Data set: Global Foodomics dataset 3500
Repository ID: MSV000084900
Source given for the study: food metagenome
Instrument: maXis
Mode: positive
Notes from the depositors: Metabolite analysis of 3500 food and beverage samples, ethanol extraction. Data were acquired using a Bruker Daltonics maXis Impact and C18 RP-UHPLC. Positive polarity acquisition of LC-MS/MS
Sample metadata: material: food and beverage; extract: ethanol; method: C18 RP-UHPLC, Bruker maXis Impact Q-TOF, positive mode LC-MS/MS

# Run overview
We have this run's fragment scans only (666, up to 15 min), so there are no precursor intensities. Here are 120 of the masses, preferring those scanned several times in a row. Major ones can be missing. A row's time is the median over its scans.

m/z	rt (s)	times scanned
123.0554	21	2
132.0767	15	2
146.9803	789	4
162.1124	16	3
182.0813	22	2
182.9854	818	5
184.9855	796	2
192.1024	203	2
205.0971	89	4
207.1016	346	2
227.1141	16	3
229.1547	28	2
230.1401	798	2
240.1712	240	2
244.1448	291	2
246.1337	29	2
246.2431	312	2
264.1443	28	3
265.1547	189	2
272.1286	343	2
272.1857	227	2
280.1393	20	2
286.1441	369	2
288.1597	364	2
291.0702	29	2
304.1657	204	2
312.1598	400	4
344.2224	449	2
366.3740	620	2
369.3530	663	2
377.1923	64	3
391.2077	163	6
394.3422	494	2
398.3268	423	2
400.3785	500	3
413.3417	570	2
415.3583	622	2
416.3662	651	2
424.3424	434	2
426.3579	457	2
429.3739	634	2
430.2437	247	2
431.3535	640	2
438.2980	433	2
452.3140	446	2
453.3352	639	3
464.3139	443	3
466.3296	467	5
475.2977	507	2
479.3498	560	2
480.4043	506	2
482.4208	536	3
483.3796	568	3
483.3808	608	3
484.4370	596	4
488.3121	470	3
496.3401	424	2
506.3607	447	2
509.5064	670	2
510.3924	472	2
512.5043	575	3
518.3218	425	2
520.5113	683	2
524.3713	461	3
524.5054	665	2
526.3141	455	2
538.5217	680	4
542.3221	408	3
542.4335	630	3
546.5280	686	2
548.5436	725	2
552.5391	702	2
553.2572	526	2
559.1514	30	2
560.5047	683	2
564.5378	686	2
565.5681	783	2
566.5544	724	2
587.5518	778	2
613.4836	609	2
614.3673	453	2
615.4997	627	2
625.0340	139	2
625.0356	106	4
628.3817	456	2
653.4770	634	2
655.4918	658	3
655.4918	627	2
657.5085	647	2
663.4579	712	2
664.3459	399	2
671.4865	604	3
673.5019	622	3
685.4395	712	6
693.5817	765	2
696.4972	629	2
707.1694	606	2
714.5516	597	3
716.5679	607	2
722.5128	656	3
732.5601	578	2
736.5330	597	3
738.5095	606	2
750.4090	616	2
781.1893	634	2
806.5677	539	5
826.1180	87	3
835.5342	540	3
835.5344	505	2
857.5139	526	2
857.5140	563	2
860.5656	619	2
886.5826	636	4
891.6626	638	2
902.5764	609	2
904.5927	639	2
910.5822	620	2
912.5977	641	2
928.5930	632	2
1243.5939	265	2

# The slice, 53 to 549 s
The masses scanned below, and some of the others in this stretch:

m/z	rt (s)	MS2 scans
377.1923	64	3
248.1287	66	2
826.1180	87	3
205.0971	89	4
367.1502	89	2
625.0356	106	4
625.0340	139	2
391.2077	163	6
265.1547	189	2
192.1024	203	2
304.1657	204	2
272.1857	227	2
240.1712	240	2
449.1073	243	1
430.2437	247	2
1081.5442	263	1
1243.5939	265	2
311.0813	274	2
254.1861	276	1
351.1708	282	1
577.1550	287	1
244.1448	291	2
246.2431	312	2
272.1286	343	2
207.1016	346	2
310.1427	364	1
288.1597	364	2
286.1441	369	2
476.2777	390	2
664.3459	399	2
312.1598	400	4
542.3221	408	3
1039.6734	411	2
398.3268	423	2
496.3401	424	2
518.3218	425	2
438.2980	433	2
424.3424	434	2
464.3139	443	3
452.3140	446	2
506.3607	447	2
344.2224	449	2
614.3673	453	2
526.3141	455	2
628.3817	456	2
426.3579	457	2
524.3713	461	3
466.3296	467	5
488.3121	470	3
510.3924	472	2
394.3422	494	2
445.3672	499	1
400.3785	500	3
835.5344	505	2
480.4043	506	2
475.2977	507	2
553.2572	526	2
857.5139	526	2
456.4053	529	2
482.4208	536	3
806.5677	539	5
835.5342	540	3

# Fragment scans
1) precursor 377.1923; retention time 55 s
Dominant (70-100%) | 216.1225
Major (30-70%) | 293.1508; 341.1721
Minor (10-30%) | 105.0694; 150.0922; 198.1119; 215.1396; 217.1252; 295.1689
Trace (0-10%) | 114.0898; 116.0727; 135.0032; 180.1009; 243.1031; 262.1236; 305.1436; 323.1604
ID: The ion is C16H29N2O8+. This scan alone may not settle the call.

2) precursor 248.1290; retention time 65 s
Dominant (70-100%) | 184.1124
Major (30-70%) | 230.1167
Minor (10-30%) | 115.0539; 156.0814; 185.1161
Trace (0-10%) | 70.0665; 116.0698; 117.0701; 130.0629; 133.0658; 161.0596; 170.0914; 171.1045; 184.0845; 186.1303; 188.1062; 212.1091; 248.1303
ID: Ion C14H18NO3+, likely [M+H]+ of C14H17NO3; structure open.
Fragment ions: m/z 115.0539 C9H7+ (loss of C5H11NO3); m/z 117.0701 C9H9+ (loss of C5H9NO3); m/z 133.0658 C9H9O+ (loss of C5H9NO2); m/z 156.0814 C11H10N+ (loss of C3H8O3); m/z 161.0596 C10H9O2+ (loss of C4H9NO); m/z 184.1124 C13H14N+ (loss of CH2O2 + H2O); m/z 248.1303 C14H18NO3+ precursor

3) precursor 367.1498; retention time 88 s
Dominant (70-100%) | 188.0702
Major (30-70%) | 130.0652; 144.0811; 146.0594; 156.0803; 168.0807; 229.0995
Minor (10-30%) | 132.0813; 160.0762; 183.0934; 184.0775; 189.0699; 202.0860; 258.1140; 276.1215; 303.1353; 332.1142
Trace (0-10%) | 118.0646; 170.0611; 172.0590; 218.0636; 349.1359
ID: Likely 1-beta-D-Glucopyranosyl-L-tryptophan, NC(Cc1cn(C2OC(CO)C(O)C(O)C2O)c2ccccc12)C(=O)O (C17H22N2O7, [M+H]+). Likely class: Nucleoside and nucleotide analogues.
Candidates for C17H22N2O7 [M+H]+, with the chance of each: 1-beta-D-Glucopyranosyl-L-tryptophan, NC(Cc1cn(C2OC(CO)C(O)C(O)C2O)c2ccccc12)C(=O)O 70%; Tryptophan 2-C-mannoside, NC(Cc1c(C2OC(CO)C(O)C(O)C2O)[nH]c2ccccc12)C(=O)O 9%; none of these 21%
Fragment ions: m/z 118.0646 C8H8N+; m/z 130.0652 C9H8N+ indolylmethyl (quinolinium); m/z 132.0813 C9H10N+; m/z 144.0811 C10H10N+; m/z 156.0803 C11H10N+; m/z 160.0762 C10H10NO+; m/z 168.0807 C12H10N+ (loss of C5H13NO7); m/z 170.0611 C11H8NO+ (loss of C6H15NO6); m/z 188.0702 C11H10NO2+ (loss of C6H13NO5); m/z 189.0699 C15H9+; m/z 202.0860 C12H12NO2+ (loss of C5H11NO5); m/z 258.1140 C15H16NO3+ (loss of C2H7NO4); m/z 303.1353 C16H19N2O4+ (loss of CH2O2 + H2O); m/z 332.1142 C17H18NO6+ (loss of H2O + NH3)

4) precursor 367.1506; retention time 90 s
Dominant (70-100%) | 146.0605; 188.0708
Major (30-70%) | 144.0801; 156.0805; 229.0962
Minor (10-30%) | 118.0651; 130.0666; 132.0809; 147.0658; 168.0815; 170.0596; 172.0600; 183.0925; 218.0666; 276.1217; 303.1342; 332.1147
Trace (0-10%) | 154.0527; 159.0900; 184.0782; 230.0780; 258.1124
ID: Likely 1-beta-D-Glucopyranosyl-L-tryptophan, NC(Cc1cn(C2OC(CO)C(O)C(O)C2O)c2ccccc12)C(=O)O (C17H22N2O7, [M+H]+). Likely class: Nucleoside and nucleotide analogues.
Candidates for C17H22N2O7 [M+H]+, with the chance of each: 1-beta-D-Glucopyranosyl-L-tryptophan, NC(Cc1cn(C2OC(CO)C(O)C(O)C2O)c2ccccc12)C(=O)O 71%; Tryptophan 2-C-mannoside, NC(Cc1c(C2OC(CO)C(O)C(O)C2O)[nH]c2ccccc12)C(=O)O 9%; none of these 20%
Fragment ions: m/z 118.0651 C8H8N+; m/z 132.0809 C9H10N+; m/z 146.0605 C9H8NO+; m/z 156.0805 C11H10N+; m/z 168.0815 C12H10N+ (loss of C5H13NO7); m/z 170.0596 C11H8NO+ (loss of C6H15NO6); m/z 172.0600 C7H10NO4+ (loss of C10H13NO3); m/z 183.0925 C12H11N2+ (loss of C5H12O7); m/z 188.0708 C11H10NO2+ (loss of C6H13NO5); m/z 218.0666 C8H12NO6+ (loss of C9H11NO); m/z 258.1124 C15H16NO3+ (loss of C2H7NO4); m/z 303.1342 C16H19N2O4+ (loss of CH2O2 + H2O); m/z 332.1147 C17H18NO6+ (loss of H2O + NH3)

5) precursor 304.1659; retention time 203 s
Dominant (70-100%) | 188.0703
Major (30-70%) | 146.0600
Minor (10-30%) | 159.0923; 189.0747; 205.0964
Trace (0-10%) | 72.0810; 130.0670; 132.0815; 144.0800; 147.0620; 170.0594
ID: [M+H]+ of C16H21N3O3; a weak lead is Val-trp, CC(C)C(N)C(=O)NC(Cc1c[nH]c2ccccc12)C(=O)O or something close to it. Likely class: Carboxylic acids and derivatives.
Fragment ions: m/z 72.0810 C4H10N+; m/z 132.0815 C9H10N+ (loss of C7H12N2O3); m/z 146.0600 C9H8NO+ (loss of C7H14N2O2); m/z 159.0923 C10H11N2+ (loss of C6H11NO3); m/z 188.0703 C11H10NO2+ (loss of C5H12N2O)

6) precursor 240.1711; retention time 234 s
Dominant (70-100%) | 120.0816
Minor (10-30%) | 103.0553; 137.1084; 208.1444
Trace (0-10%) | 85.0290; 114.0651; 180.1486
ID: Ion C12H22N3O2+, likely [M+H]+ of C12H21N3O2; structure open. This scan alone may not settle the call.
Fragment ions: m/z 85.0290 C4H5O2+ (loss of C8H17N3); m/z 103.0553 C8H7+; m/z 120.0816 C8H10N+ (loss of C4H12N2O2); m/z 137.1084 C8H13N2+ (loss of C4H9NO2); m/z 208.1444 C11H18N3O+ (loss of CH4O)

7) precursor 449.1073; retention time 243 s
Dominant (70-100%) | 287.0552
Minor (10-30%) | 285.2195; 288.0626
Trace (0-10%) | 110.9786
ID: Tentative composition C21H21O11+.
Candidates for C21H20O11 [M+H]+, with the chance of each: Luteolin-7-glucoside, O=c1cc(-c2ccc(O)c(O)c2)oc2cc(OC3OC(CO)C(O)C(O)C3O)cc(O)c12 27%; Cyanidin 3-Galactoside, [O-]c1cc(-c2[o+]c3cc(O)cc(O)c3cc2OC2OC(CO)C(O)C(O)C2O)ccc1O 4%; none of these 69%
Fragment ions: m/z 287.0552 C15H11O6+ (loss of C6H10O5)

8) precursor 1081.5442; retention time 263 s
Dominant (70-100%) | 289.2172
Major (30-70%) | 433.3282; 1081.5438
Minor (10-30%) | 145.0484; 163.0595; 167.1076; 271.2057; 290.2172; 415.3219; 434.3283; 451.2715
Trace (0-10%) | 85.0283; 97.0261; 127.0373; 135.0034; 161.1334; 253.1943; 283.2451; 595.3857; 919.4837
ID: Fragments with one fitting formula: 167.1076 C10H15O2+, 161.1334 C12H17+, 85.0283 C4H5O2+.

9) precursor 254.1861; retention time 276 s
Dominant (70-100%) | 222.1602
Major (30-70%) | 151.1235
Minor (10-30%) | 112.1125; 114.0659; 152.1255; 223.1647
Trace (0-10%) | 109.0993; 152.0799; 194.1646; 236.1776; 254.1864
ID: Ion C13H24N3O2+, likely [M+H]+ of C13H23N3O2; structure open.
Fragment ions: m/z 112.1125 C7H14N+ (loss of C6H10N2O2); m/z 114.0659 C4H8N3O+ (loss of C9H16O); m/z 151.1235 C9H15N2+ (loss of C4H9NO2); m/z 222.1602 C12H20N3O+ (loss of CH4O); m/z 254.1864 C13H24N3O2+ precursor

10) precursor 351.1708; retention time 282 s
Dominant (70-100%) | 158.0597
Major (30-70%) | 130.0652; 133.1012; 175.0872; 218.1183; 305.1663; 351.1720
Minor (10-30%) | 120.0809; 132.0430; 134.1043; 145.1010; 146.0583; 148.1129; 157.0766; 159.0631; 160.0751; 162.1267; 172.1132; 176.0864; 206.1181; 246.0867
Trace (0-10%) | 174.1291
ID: Ion C21H23N2O3+, likely [M+H]+ of C21H22N2O3; structure open.
Fragment ions: m/z 120.0809 C8H10N+; m/z 130.0652 C9H8N+; m/z 133.1012 C10H13+; m/z 145.1010 C11H13+; m/z 148.1129 C10H14N+; m/z 157.0766 C10H9N2+ (loss of C11H14O3); m/z 158.0597 C10H8NO+ (loss of C11H15NO2); m/z 172.1132 C12H14N+ (loss of C9H9NO3); m/z 174.1291 C12H16N+ (loss of C9H7NO3); m/z 175.0872 C10H11N2O+ (loss of C11H12O2); m/z 206.1181 C12H16NO2+ (loss of C9H7NO); m/z 218.1183 C13H16NO2+ (loss of C8H7NO); m/z 305.1663 C20H21N2O+ (loss of CH2O2); m/z 351.1720 C21H23N2O3+ precursor

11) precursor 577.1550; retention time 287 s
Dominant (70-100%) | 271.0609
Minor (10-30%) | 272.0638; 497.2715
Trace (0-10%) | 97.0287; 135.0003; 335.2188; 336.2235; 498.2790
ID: Tentative composition C27H29O14+.
Candidates for C27H28O14 [M+H]+, with the chance of each: Chamaemeloside, CC(O)(CC(=O)O)CC(=O)OCC1OC(Oc2cc(O)c3c(=O)cc(-c4ccc(O)cc4)oc3c2)C(O)C(O)C1O 38%; none of these 62%
Fragment ions: m/z 271.0609 C15H11O5+

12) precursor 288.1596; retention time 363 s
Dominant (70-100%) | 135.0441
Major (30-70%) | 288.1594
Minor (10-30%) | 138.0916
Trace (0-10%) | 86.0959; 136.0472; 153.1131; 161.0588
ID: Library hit: Piperanine; C17H21NO3; [M+H]+; C(=O)(C=CCCc1ccc2c(c1)OCO2)N1CCCCC1. A positional isomer or stereoisomer could give the same spectrum. Class: Organoheterocyclic compounds > Benzodioxoles.
Fragment ions: m/z 135.0441 C8H7O2+ methylenedioxybenzyl or methoxybenzoyl; m/z 138.0916 C8H12NO+ (loss of C9H10O2); m/z 288.1594 C17H22NO3+ precursor

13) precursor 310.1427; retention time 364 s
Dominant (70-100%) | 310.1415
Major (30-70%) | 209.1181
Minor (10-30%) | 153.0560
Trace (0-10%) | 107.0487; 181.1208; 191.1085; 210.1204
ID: Elutes with scan 12, and the two masses fit one molecule, C17H21NO3, as [M+H]+ there and [M+Na]+ here. That would make the ion C17H21NNaO3+.
Fragment ions: m/z 107.0487 C7H7O+; m/z 153.0560 C9H8NNa+•; m/z 209.1181 C12H17O3+ (loss of C5H4NNa); m/z 310.1415 C17H21NNaO3+ precursor

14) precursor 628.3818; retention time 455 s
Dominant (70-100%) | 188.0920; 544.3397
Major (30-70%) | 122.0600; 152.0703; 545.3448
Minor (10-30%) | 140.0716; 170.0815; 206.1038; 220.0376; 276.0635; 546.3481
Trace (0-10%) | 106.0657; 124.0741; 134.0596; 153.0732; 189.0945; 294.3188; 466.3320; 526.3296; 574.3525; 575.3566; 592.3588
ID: Fragments with one fitting formula: 170.0815 C8H12NO3+, 122.0600 C7H8NO+.

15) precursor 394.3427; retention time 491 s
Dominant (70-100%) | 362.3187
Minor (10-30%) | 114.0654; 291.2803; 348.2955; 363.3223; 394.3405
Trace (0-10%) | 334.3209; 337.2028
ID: Ranked ion formulas (unconfirmed): C23H44N3O2+, score 0.23.

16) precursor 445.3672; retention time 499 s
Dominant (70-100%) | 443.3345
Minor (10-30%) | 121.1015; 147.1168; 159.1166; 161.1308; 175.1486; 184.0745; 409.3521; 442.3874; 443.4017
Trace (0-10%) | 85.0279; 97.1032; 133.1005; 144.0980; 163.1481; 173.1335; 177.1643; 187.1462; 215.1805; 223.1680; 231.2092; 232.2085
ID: Fragments with one fitting formula: 173.1335 C13H17+, 163.1481 C12H19+, 147.1168 C11H15+, 121.1015 C9H13+.

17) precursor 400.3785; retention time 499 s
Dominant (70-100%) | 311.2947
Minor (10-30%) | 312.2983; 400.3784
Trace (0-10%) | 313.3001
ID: [M]+ of C24H50NO3; a weak lead is 2-hydroxyethyl-dimethyl-(2-octadecanoyloxyethyl)azanium, CCCCCCCCCCCCCCCCCC(=O)OCC[N+](C)(C)CCO or something close to it.
Fragment ions: m/z 311.2947 C20H39O2+ (loss of C4H11NO); m/z 400.3784 C24H50NO3+ precursor

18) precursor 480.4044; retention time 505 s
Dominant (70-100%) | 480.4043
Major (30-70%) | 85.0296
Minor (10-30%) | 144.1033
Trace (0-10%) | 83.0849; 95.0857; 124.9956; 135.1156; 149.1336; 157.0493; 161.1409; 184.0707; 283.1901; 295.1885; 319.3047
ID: The ion is C29H54NO4+. Likely class: Fatty Acyls. This scan alone may not settle the call.
Fragment ions: m/z 83.0849 C6H11+; m/z 85.0296 C4H5O2+; m/z 95.0857 C7H11+; m/z 144.1033 C7H14NO2+; m/z 149.1336 C11H17+; m/z 157.0493 C7H9O4+; m/z 480.4043 C29H54NO4+ precursor

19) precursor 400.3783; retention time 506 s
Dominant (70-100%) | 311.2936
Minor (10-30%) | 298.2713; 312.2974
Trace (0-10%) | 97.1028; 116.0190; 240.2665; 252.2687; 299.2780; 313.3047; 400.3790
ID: The ion is C24H50NO3+. This scan alone may not settle the call.

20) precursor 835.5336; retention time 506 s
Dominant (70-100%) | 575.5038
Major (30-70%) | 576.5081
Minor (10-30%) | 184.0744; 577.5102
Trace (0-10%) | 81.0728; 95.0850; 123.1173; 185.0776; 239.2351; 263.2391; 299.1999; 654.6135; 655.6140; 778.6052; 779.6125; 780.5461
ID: Likely the lipid PI 34:2 (C43H79O13P, [M+H]+). This ion alone may not settle the call.
Fragment ions: m/z 123.1173 C9H15+; m/z 575.5038 C37H67O4+

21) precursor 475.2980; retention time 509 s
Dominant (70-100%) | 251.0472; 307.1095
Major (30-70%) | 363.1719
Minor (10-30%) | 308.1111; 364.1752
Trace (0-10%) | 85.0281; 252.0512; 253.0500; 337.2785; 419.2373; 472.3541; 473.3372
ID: Ion C28H44O4P+, likely [M+H]+ of C28H43O4P; structure open. Likely class: Organic phosphoric acids and derivatives.
Fragment ions: m/z 251.0472 C12H12O4P+; m/z 307.1095 C16H20O4P+ (loss of C12H24); m/z 363.1719 C20H28O4P+ (loss of C8H16)

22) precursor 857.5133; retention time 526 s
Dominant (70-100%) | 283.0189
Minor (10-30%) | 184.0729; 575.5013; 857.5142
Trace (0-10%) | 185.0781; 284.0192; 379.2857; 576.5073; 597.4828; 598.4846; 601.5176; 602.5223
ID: Ion C43H79NaO13P+, likely [M+Na]+ of C43H79O13P; structure open. Likely class: Glycerophospholipids. This scan alone may not settle the call.
Fragment ions: m/z 283.0189 C6H13NaO9P+; m/z 575.5013 C35H68NaO4+; m/z 601.5176 C37H70NaO4+; m/z 857.5142 C43H79NaO13P+ precursor

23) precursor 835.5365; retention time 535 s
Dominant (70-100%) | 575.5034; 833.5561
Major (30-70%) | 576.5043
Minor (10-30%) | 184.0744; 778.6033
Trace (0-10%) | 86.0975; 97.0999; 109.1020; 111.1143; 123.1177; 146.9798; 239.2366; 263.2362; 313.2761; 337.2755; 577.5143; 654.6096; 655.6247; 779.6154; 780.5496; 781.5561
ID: The ion is C43H80O13P+. Likely class: Glycerophospholipids.
Fragment ions: m/z 123.1177 C9H15+; m/z 239.2366 C16H31O+; m/z 575.5034 C37H67O4+

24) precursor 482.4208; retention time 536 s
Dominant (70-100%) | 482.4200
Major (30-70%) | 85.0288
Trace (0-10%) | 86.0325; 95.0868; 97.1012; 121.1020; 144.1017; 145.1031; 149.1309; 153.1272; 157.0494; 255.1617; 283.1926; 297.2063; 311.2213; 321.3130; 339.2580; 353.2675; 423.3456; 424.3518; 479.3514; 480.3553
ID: Level 3: CAR 22:1 | C29H55NO4 | [M+H]+. Double-bond position and branching are not determined.
Fragment ions: m/z 85.0288 C4H5O2+; m/z 144.1017 C7H14NO2+; m/z 482.4200 C29H56NO4+ precursor

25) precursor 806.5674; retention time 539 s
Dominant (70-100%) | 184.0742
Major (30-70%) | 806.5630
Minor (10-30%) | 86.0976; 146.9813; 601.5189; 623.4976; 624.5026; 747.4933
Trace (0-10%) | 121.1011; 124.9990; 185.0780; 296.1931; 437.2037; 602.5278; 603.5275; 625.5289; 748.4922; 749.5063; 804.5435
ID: Ion C46H81NO8P+, likely [M+H]+ of C46H80NO8P; structure open. Likely class: Glycerophospholipids.
Fragment ions: m/z 86.0976 C5H12N+; m/z 184.0742 C5H15NO4P+; m/z 601.5189 C39H69O4+; m/z 602.5278 C35H73NO4P+; m/z 806.5630 C46H81NO8P+ precursor

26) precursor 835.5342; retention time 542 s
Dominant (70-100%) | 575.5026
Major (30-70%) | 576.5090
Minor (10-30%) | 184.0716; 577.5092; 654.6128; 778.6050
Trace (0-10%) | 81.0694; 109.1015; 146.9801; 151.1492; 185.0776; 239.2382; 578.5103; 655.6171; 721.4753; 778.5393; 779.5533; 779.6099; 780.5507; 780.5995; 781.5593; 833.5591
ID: The ion is C43H80O13P+. This scan alone may not settle the call.

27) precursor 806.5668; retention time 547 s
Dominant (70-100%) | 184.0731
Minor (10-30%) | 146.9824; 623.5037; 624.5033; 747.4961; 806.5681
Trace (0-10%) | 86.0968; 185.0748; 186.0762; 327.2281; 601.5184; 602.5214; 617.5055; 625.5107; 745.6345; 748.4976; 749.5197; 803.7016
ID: Ion C46H81NO8P+, likely [M+H]+ of C46H80NO8P; structure open. Likely class: Glycerophospholipids.
Fragment ions: m/z 86.0968 C5H12N+; m/z 184.0731 C5H15NO4P+; m/z 747.4961 C43H72O8P+ (loss of C3H9N); m/z 806.5681 C46H81NO8P+ precursor

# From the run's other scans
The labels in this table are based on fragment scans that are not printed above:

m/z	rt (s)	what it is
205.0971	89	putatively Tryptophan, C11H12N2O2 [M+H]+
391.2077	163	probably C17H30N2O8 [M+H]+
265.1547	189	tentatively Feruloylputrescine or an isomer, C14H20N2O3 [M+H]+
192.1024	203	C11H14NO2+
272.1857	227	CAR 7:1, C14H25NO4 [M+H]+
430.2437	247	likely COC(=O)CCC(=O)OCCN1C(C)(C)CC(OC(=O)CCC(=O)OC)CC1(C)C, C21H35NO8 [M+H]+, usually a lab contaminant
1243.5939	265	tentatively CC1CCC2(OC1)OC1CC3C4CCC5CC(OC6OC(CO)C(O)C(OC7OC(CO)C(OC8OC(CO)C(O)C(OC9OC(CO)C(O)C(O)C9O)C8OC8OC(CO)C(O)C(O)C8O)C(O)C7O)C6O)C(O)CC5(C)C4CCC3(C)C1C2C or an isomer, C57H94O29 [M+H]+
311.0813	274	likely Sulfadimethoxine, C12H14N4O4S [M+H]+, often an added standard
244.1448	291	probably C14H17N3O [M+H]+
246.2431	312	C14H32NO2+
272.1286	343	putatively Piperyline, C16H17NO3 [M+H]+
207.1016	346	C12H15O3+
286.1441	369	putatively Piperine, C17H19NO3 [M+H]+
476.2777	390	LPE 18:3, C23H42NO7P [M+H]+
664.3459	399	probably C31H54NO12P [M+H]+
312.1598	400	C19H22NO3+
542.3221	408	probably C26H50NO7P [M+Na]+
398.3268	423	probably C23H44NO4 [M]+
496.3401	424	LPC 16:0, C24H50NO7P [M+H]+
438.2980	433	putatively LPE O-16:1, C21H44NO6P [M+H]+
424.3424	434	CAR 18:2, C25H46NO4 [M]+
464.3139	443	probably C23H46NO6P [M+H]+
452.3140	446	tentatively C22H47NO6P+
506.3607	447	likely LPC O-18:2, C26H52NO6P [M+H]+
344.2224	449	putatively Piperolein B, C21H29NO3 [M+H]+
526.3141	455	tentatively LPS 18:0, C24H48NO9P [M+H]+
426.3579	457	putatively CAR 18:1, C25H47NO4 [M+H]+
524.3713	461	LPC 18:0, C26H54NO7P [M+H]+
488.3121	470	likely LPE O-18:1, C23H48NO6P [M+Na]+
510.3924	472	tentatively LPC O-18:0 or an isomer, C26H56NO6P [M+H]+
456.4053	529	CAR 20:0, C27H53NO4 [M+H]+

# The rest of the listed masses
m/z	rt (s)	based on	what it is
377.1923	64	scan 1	probably C16H29N2O8+
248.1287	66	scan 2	probably C14H17NO3 [M+H]+
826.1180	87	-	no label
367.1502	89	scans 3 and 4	likely 1-beta-D-Glucopyranosyl-L-tryptophan, C17H22N2O7 [M+H]+
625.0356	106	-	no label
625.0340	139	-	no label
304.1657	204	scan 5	tentatively Val-trp or an isomer, C16H21N3O3 [M+H]+
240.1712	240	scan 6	probably C12H21N3O2 [M+H]+
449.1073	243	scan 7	tentatively C21H21O11+
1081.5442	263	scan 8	no label
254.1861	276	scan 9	probably C13H23N3O2 [M+H]+
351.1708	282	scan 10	probably C21H22N2O3 [M+H]+
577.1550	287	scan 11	tentatively C27H29O14+
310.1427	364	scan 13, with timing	probably [M+Na]+ of the molecule that gives 288.1597 (putatively Piperanine)
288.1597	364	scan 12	putatively Piperanine, C17H21NO3 [M+H]+
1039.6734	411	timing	probably [2M+H]+ of the molecule that gives 542.3221 (C26H50NO7P)
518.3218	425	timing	probably [M+Na]+ of the molecule that gives 496.3401 (LPC 16:0)
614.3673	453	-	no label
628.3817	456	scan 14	no label
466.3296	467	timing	probably [M+H]+ of the molecule that gives 488.3121 (likely LPE O-18:1)
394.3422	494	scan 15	no label
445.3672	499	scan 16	no label
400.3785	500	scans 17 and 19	tentatively 2-hydroxyethyl-dimethyl-(2-octadecanoyloxyethyl)azanium or an isomer, C24H50NO3 [M]+, usually a lab contaminant
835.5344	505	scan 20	likely PI 34:2, C43H79O13P [M+H]+
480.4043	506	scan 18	probably C29H54NO4+
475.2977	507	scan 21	probably C28H43O4P [M+H]+
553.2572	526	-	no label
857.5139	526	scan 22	probably C43H79O13P [M+Na]+
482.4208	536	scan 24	CAR 22:1, C29H55NO4 [M+H]+
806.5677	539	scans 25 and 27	probably C46H80NO8P [M+H]+
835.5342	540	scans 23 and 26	C43H80O13P+

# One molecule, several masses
- At 364 s, 2 masses probably come from one molecule, putatively Piperanine (C17H21NO3): 288.1597 [M+H]+ and 310.1427 [M+Na]+.
- At 408 s, 2 masses probably come from one molecule, C26H50NO7P: 542.3221 [M+Na]+ and 1039.6734 [2M+H]+.
- At 424 s, 2 masses probably come from one molecule, LPC 16:0 (C24H50NO7P): 496.3401 [M+H]+ and 518.3218 [M+Na]+.
- At 470 s, 2 masses probably come from one molecule, likely LPE O-18:1 (C23H48NO6P): 488.3121 [M+Na]+ and 466.3296 [M+H]+.